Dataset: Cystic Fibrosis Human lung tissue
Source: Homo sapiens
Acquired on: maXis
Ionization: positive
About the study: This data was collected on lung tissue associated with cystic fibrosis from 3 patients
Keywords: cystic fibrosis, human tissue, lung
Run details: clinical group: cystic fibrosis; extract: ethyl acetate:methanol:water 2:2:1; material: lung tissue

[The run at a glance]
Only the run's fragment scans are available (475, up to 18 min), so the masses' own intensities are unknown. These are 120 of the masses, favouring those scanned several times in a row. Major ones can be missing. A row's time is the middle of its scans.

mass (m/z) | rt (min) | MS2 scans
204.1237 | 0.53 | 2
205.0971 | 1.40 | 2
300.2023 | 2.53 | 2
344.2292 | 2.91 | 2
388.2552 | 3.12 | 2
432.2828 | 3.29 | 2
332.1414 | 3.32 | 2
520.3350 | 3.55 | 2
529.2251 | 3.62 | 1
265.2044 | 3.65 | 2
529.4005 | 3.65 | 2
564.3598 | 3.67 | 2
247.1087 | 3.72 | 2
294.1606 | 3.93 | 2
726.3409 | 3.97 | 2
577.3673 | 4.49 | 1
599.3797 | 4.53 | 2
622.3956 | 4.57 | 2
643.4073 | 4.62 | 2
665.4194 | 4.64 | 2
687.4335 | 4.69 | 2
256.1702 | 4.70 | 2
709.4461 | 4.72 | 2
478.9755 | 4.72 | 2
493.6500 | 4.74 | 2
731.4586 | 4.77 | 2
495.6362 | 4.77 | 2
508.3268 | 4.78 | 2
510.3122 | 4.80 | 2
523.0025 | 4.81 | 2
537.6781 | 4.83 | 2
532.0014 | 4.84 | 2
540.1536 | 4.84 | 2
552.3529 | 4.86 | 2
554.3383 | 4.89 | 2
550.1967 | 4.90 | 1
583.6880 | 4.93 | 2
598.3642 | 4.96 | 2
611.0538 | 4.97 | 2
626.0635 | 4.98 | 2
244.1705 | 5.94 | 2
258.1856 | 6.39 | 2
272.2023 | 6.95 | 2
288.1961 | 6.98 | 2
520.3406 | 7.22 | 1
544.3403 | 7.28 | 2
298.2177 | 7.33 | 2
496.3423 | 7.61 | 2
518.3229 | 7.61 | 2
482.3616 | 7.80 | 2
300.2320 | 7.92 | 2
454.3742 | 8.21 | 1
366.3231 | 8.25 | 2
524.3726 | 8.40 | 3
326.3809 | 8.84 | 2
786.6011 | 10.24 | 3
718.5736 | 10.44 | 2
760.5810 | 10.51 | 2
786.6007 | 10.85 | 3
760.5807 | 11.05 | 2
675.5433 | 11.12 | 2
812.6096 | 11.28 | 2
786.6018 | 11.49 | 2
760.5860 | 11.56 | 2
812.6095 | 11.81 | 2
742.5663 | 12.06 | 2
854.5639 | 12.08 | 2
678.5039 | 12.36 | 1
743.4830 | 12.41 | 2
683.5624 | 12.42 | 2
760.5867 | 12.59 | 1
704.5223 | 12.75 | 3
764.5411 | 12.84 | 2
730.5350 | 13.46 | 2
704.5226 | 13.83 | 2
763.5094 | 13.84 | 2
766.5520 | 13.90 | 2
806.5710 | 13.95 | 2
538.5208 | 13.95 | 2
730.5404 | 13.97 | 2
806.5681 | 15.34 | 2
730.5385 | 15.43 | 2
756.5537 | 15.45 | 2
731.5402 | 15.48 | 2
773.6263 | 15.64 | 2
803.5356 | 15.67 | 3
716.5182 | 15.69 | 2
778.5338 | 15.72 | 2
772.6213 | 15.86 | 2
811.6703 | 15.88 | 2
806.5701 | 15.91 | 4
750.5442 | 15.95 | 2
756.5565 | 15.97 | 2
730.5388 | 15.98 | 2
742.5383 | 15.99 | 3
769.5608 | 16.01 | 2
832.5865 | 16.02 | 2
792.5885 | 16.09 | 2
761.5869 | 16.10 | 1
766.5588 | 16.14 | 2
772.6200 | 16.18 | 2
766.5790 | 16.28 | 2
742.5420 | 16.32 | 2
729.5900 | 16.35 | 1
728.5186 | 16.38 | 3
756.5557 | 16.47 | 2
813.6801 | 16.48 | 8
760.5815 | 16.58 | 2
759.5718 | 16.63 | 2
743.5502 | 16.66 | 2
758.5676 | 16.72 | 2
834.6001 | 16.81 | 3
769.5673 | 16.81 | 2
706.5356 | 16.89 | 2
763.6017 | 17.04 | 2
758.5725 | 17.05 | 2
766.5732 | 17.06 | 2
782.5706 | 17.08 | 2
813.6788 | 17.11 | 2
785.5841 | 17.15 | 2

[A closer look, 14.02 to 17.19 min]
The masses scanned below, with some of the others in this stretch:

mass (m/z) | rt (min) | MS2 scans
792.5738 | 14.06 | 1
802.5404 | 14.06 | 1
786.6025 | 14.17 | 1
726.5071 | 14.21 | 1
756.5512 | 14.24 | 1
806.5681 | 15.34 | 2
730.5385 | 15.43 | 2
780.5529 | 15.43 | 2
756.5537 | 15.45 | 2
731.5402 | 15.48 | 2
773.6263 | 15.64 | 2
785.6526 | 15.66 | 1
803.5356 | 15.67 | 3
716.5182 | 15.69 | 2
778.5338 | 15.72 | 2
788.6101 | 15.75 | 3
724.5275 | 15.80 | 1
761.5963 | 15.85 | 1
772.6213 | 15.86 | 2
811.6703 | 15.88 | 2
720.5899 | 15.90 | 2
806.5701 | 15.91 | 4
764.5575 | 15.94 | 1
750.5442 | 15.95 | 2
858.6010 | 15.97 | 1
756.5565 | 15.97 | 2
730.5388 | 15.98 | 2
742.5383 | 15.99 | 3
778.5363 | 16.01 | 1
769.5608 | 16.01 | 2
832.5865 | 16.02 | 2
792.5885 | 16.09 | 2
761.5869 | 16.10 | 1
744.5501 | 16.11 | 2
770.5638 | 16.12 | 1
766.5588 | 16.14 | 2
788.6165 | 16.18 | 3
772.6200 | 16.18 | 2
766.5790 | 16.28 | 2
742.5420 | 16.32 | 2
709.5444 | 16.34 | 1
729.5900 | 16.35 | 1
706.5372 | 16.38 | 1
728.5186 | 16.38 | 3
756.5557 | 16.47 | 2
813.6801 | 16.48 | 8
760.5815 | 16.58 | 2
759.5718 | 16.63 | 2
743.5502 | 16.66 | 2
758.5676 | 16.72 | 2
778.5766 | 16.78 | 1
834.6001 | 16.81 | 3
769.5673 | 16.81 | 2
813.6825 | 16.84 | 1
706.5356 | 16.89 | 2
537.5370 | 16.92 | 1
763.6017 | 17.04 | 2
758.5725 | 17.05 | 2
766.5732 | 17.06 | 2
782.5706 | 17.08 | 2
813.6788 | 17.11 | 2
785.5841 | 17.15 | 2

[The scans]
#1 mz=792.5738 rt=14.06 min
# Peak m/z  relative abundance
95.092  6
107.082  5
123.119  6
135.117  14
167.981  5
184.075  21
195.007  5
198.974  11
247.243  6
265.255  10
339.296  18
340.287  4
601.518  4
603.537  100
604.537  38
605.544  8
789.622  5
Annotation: PG 36:2, C42H79O10P, [M+NH4]+; phosphatidylglycerol (or its isomer BMP) by its class-specific fragments.
Peak formulas, by exact mass:
  135.117: C10H15+
  247.243: C18H31+
  265.255: C18H33O+
  340.287: C20H38NO3+
  601.518: C39H69O4+
  603.537: C39H71O4+

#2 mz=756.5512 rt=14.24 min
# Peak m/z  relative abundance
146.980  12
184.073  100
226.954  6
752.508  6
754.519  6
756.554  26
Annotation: Tentatively the lipid PC 34:3 (C42H78NO8P, [M+H]+).

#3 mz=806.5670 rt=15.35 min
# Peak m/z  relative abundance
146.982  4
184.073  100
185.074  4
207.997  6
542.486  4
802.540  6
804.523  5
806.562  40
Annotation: Likely formula C46H80NO8P ([M+H]+, ion C46H81NO8P+).

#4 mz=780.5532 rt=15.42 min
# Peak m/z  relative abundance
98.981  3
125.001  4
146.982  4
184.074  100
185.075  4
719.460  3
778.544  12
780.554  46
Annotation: Likely formula C44H78NO8P ([M+H]+, ion C44H79NO8P+). Class: Glycerophospholipids.

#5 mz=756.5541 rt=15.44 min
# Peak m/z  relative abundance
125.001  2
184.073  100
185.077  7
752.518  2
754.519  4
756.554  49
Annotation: phosphatidylcholine; PC 34:3; C42H78NO8P; [M+H]+. Sum composition; the individual chains are not resolved.

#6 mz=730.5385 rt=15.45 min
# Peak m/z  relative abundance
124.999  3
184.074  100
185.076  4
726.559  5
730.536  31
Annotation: [M+H]+ of PC 32:2, C40H76NO8P (rule-based lipid annotation).

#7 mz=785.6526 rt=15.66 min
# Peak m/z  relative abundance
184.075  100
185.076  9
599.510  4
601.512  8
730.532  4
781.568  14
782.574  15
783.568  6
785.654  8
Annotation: Lipid: SM 40:2;O2 (C45H89N2O6P, [M+H]+). Sum composition; the individual chains are not resolved.

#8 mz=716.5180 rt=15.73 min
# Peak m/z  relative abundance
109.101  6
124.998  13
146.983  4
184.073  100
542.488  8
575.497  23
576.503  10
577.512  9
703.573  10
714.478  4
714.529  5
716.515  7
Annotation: The ion is C39H75NO8P+.
Peak formulas, by exact mass:
  109.101: C8H13+
  146.983: C4H4O4P+
  716.515: C39H75NO8P+ precursor

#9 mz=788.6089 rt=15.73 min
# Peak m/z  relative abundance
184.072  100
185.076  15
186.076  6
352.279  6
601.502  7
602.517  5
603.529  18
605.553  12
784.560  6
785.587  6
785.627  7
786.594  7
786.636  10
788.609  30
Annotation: Tentative composition C44H85NO8P+. The selected precursor is its M+2 isotope peak.

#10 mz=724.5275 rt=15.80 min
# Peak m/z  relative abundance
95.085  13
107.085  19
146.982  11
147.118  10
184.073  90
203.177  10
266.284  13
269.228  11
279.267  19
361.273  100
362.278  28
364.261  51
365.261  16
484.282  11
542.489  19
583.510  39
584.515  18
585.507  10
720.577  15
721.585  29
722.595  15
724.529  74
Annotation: The ion is C41H75NO7P+.
Peak formulas, by exact mass:
  95.085: C7H11+
  107.085: C8H11+
  147.118: C11H15+
  266.284: C18H36N+
  269.228: C20H29+
  279.267: C19H35O+
  361.273: C23H37O3+
  364.261: C18H39NO4P+
  484.282: C25H43NO6P+
  583.510: C39H67O3+ (C2H8NO4P lost)
  724.529: C41H75NO7P+ precursor

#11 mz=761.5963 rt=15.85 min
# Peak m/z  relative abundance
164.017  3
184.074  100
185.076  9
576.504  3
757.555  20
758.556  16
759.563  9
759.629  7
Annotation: Likely the lipid PC 34:1 (C42H82NO8P, [M+H]+). The selected precursor is its M+1 isotope peak.

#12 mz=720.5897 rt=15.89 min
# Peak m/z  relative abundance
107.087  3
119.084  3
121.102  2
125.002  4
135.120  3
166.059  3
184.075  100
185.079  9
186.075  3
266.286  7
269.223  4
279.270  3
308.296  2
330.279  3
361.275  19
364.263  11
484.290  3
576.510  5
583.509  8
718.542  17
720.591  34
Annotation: [M+H]+ of PC O-32:0, C40H82NO7P (rule-based lipid annotation).
Peak formulas, by exact mass:
  266.286: C18H36N+
  361.275: C23H37O3+
  576.510: C33H71NO4P+ (C7H12O3 lost)
  583.509: C39H67O3+
  720.591: C40H83NO7P+ precursor

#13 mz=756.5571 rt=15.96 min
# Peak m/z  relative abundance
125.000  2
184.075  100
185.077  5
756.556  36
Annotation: Likely formula C42H78NO8P ([M+H]+, ion C42H79NO8P+).

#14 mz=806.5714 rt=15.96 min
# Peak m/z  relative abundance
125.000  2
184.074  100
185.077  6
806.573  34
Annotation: Fragments are those of a phosphatidylcholine. Mass fits PC 38:6, C46H80NO8P, as [M+H]+.

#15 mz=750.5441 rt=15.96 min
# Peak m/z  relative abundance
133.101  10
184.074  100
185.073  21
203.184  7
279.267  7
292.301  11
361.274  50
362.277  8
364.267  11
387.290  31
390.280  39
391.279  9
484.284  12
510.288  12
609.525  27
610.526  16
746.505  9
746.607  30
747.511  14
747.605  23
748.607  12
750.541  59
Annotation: The ion is C43H77NO7P+.
Peak formulas, by exact mass:
  133.101: C10H13+
  279.267: C19H35O+
  292.301: C20H38N+
  361.274: C23H37O3+
  387.290: C25H39O3+
  484.284: C25H43NO6P+
  609.525: C41H69O3+ (C2H8NO4P lost)
  750.541: C43H77NO7P+ precursor

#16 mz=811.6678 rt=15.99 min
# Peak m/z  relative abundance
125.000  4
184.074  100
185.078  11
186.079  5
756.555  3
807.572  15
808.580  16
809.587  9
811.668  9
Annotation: SM 42:3;O2, C47H91N2O6P, [M+H]+; sphingomyelin by its class-specific fragments.
Peak formulas, by exact mass:
  125.000: C2H6O4P+
  811.668: C47H92N2O6P+ precursor

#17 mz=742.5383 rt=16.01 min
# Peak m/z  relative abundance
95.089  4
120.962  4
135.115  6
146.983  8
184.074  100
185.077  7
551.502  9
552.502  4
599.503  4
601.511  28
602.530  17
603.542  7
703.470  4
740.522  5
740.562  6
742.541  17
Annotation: The ion is C41H77NO8P+. Class: Glycerophospholipids.
Peak formulas, by exact mass:
  146.983: C4H4O4P+
  551.502: C35H67O4+ (C6H10NO4P lost)
  599.503: C39H67O4+
  602.530: C35H73NO4P+ (C6H4O4 lost)
  742.541: C41H77NO8P+ precursor

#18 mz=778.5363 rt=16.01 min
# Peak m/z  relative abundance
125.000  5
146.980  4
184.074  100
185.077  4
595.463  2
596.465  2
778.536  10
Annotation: Elutes with scan 13, and together they fit one molecule, C42H78NO8P, as [M+H]+ there and [M+Na]+ here. The ion is then C42H78NNaO8P+.

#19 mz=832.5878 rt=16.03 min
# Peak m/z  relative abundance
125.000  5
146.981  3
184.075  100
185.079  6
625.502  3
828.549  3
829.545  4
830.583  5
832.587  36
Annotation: Likely formula C48H82NO8P ([M+H]+, ion C48H83NO8P+). Class: Glycerophospholipids.
Peak formulas, by exact mass:
  125.000: C2H6O4P+

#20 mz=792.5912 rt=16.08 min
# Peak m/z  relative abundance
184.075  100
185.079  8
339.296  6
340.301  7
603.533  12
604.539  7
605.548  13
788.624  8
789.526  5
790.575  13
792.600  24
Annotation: Level 3: PC O-38:6 | C46H82NO7P | [M+H]+.
Peak formulas, by exact mass:
  340.301: C24H38N+
  603.533: C39H71O4+ (C7H12NO3P lost)
  605.548: C39H73O4+ (C7H10NO3P lost)

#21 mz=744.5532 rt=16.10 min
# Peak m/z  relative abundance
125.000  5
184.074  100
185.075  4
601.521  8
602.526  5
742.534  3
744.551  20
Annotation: The ion is C41H79NO8P+. Class: Glycerophospholipids.
Peak formulas, by exact mass:
  125.000: C2H6O4P+
  601.521: C39H69O4+
  602.526: C35H73NO4P+ (C6H6O4 lost)
  744.551: C41H79NO8P+ precursor

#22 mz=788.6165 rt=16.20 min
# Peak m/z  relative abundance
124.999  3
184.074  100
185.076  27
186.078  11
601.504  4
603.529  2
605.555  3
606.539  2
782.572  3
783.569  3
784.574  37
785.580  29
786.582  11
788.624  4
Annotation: Lipid: PC 36:1 (C44H86NO8P, [M+H]+).

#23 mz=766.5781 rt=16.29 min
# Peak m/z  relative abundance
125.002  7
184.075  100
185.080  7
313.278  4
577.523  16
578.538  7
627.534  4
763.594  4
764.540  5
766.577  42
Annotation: Lipid: PC O-36:5 (C44H80NO7P, [M+H]+).
Peak formulas, by exact mass:
  627.534: C41H71O4+ (C3H10NO3P lost)
  766.577: C44H81NO7P+ precursor

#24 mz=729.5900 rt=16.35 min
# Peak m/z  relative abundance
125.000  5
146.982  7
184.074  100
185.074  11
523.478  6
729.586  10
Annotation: Lipid SM 36:2;O2 (C41H81N2O6P, [M+H]+); chains and positions are not fixed.
Peak formulas, by exact mass:
  125.000: C2H6O4P+
  729.586: C41H82N2O6P+ precursor

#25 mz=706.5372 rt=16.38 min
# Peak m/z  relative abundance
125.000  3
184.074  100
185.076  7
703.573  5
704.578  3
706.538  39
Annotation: Fragments are those of a phosphatidylcholine. Mass fits PC 30:0, C38H76NO8P, as [M+H]+. Only the total of carbons and double bonds is known.

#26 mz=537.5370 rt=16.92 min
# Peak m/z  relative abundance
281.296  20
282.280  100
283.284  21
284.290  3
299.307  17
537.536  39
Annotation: Tentatively N-[2-(hexadecanoylamino)ethyl]hexadecanamide, CCCCCCCCCCCCCCCC(=O)NCCNC(=O)CCCCCCCCCCCCCCC or a related isomer (C34H68N2O2, [M+H]+).
Peak formulas, by exact mass:
  281.296: C18H37N2+
  282.280: C18H36NO+
  299.307: C18H39N2O+
  537.536: C34H69N2O2+ precursor

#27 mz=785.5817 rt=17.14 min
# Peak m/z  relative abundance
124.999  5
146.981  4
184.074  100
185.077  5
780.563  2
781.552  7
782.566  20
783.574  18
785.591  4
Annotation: Tentative composition C41H83N2NaO8P+. Another ion of the same compound would help confirm this.

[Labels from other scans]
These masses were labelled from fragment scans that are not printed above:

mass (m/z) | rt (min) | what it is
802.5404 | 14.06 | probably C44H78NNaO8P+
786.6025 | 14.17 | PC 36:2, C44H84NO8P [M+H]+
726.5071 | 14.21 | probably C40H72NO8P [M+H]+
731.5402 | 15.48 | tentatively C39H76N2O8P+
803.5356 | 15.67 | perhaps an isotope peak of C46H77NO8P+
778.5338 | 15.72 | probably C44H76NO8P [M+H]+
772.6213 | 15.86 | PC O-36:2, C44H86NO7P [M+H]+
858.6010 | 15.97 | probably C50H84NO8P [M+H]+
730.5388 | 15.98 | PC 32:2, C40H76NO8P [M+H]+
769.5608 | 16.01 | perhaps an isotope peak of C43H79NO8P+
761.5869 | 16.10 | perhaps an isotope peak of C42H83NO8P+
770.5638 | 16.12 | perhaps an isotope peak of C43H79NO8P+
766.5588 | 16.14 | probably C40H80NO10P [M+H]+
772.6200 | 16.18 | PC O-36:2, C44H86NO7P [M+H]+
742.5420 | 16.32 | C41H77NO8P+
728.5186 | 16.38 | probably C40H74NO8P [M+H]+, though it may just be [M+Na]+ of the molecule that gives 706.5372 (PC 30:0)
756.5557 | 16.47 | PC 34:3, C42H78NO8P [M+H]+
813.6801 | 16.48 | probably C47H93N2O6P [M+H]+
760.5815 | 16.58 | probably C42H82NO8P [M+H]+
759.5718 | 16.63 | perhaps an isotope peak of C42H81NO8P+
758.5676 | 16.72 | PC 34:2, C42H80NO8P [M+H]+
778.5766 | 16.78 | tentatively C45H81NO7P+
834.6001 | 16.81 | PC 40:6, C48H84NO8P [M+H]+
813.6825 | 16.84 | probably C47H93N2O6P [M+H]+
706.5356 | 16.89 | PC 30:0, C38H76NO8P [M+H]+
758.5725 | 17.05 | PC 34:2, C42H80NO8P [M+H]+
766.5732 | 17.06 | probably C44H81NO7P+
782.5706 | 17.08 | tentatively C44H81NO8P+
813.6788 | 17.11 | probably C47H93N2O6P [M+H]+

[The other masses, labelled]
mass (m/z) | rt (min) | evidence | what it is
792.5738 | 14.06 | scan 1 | PG 36:2 or its isomer BMP, C42H79O10P [M+NH4]+
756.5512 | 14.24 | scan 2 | tentatively PC 34:3, C42H78NO8P [M+H]+
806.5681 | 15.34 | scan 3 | probably C46H80NO8P [M+H]+
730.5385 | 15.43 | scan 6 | PC 32:2, C40H76NO8P [M+H]+
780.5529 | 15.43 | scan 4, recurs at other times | probably C44H78NO8P [M+H]+ (perhaps background, or a peak's tail)
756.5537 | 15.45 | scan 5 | PC 34:3, C42H78NO8P [M+H]+
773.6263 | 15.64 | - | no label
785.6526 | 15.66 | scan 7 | SM 40:2;O2, C45H89N2O6P [M+H]+
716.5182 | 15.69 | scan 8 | C39H75NO8P+
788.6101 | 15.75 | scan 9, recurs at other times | perhaps an isotope peak of C44H85NO8P+ (perhaps background, or a peak's tail)
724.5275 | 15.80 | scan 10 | C41H75NO7P+
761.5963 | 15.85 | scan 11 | perhaps an isotope peak of C42H83NO8P+
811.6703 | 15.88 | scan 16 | SM 42:3;O2, C47H91N2O6P [M+H]+
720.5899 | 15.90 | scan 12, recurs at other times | PC O-32:0, C40H82NO7P [M+H]+ (perhaps background, or a peak's tail)
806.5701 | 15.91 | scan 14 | PC 38:6, C46H80NO8P [M+H]+
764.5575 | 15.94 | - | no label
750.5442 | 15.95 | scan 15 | C43H77NO7P+
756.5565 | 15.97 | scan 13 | probably C42H78NO8P [M+H]+
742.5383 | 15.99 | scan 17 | C41H77NO8P+
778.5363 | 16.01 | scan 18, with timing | probably [M+Na]+ of the molecule that gives 756.5565 (C42H78NO8P)
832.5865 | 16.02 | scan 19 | probably C48H82NO8P [M+H]+
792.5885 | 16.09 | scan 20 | PC O-38:6, C46H82NO7P [M+H]+
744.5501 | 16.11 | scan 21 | C41H79NO8P+
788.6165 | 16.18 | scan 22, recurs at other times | PC 36:1, C44H86NO8P [M+H]+ (perhaps background, or a peak's tail)
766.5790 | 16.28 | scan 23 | PC O-36:5, C44H80NO7P [M+H]+
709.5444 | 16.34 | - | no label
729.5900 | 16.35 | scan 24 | SM 36:2;O2, C41H81N2O6P [M+H]+
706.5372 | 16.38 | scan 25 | PC 30:0, C38H76NO8P [M+H]+
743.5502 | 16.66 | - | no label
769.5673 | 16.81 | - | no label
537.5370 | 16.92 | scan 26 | tentatively N-[2-(hexadecanoylamino)ethyl]hexadecanamide or an isomer, C34H68N2O2 [M+H]+, usually a lab contaminant
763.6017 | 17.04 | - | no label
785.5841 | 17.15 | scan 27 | tentatively C41H83N2NaO8P+

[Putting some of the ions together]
- At 15.97 min, 2 masses probably come from one molecule, C42H78NO8P: 756.5565 [M+H]+ and 778.5363 [M+Na]+.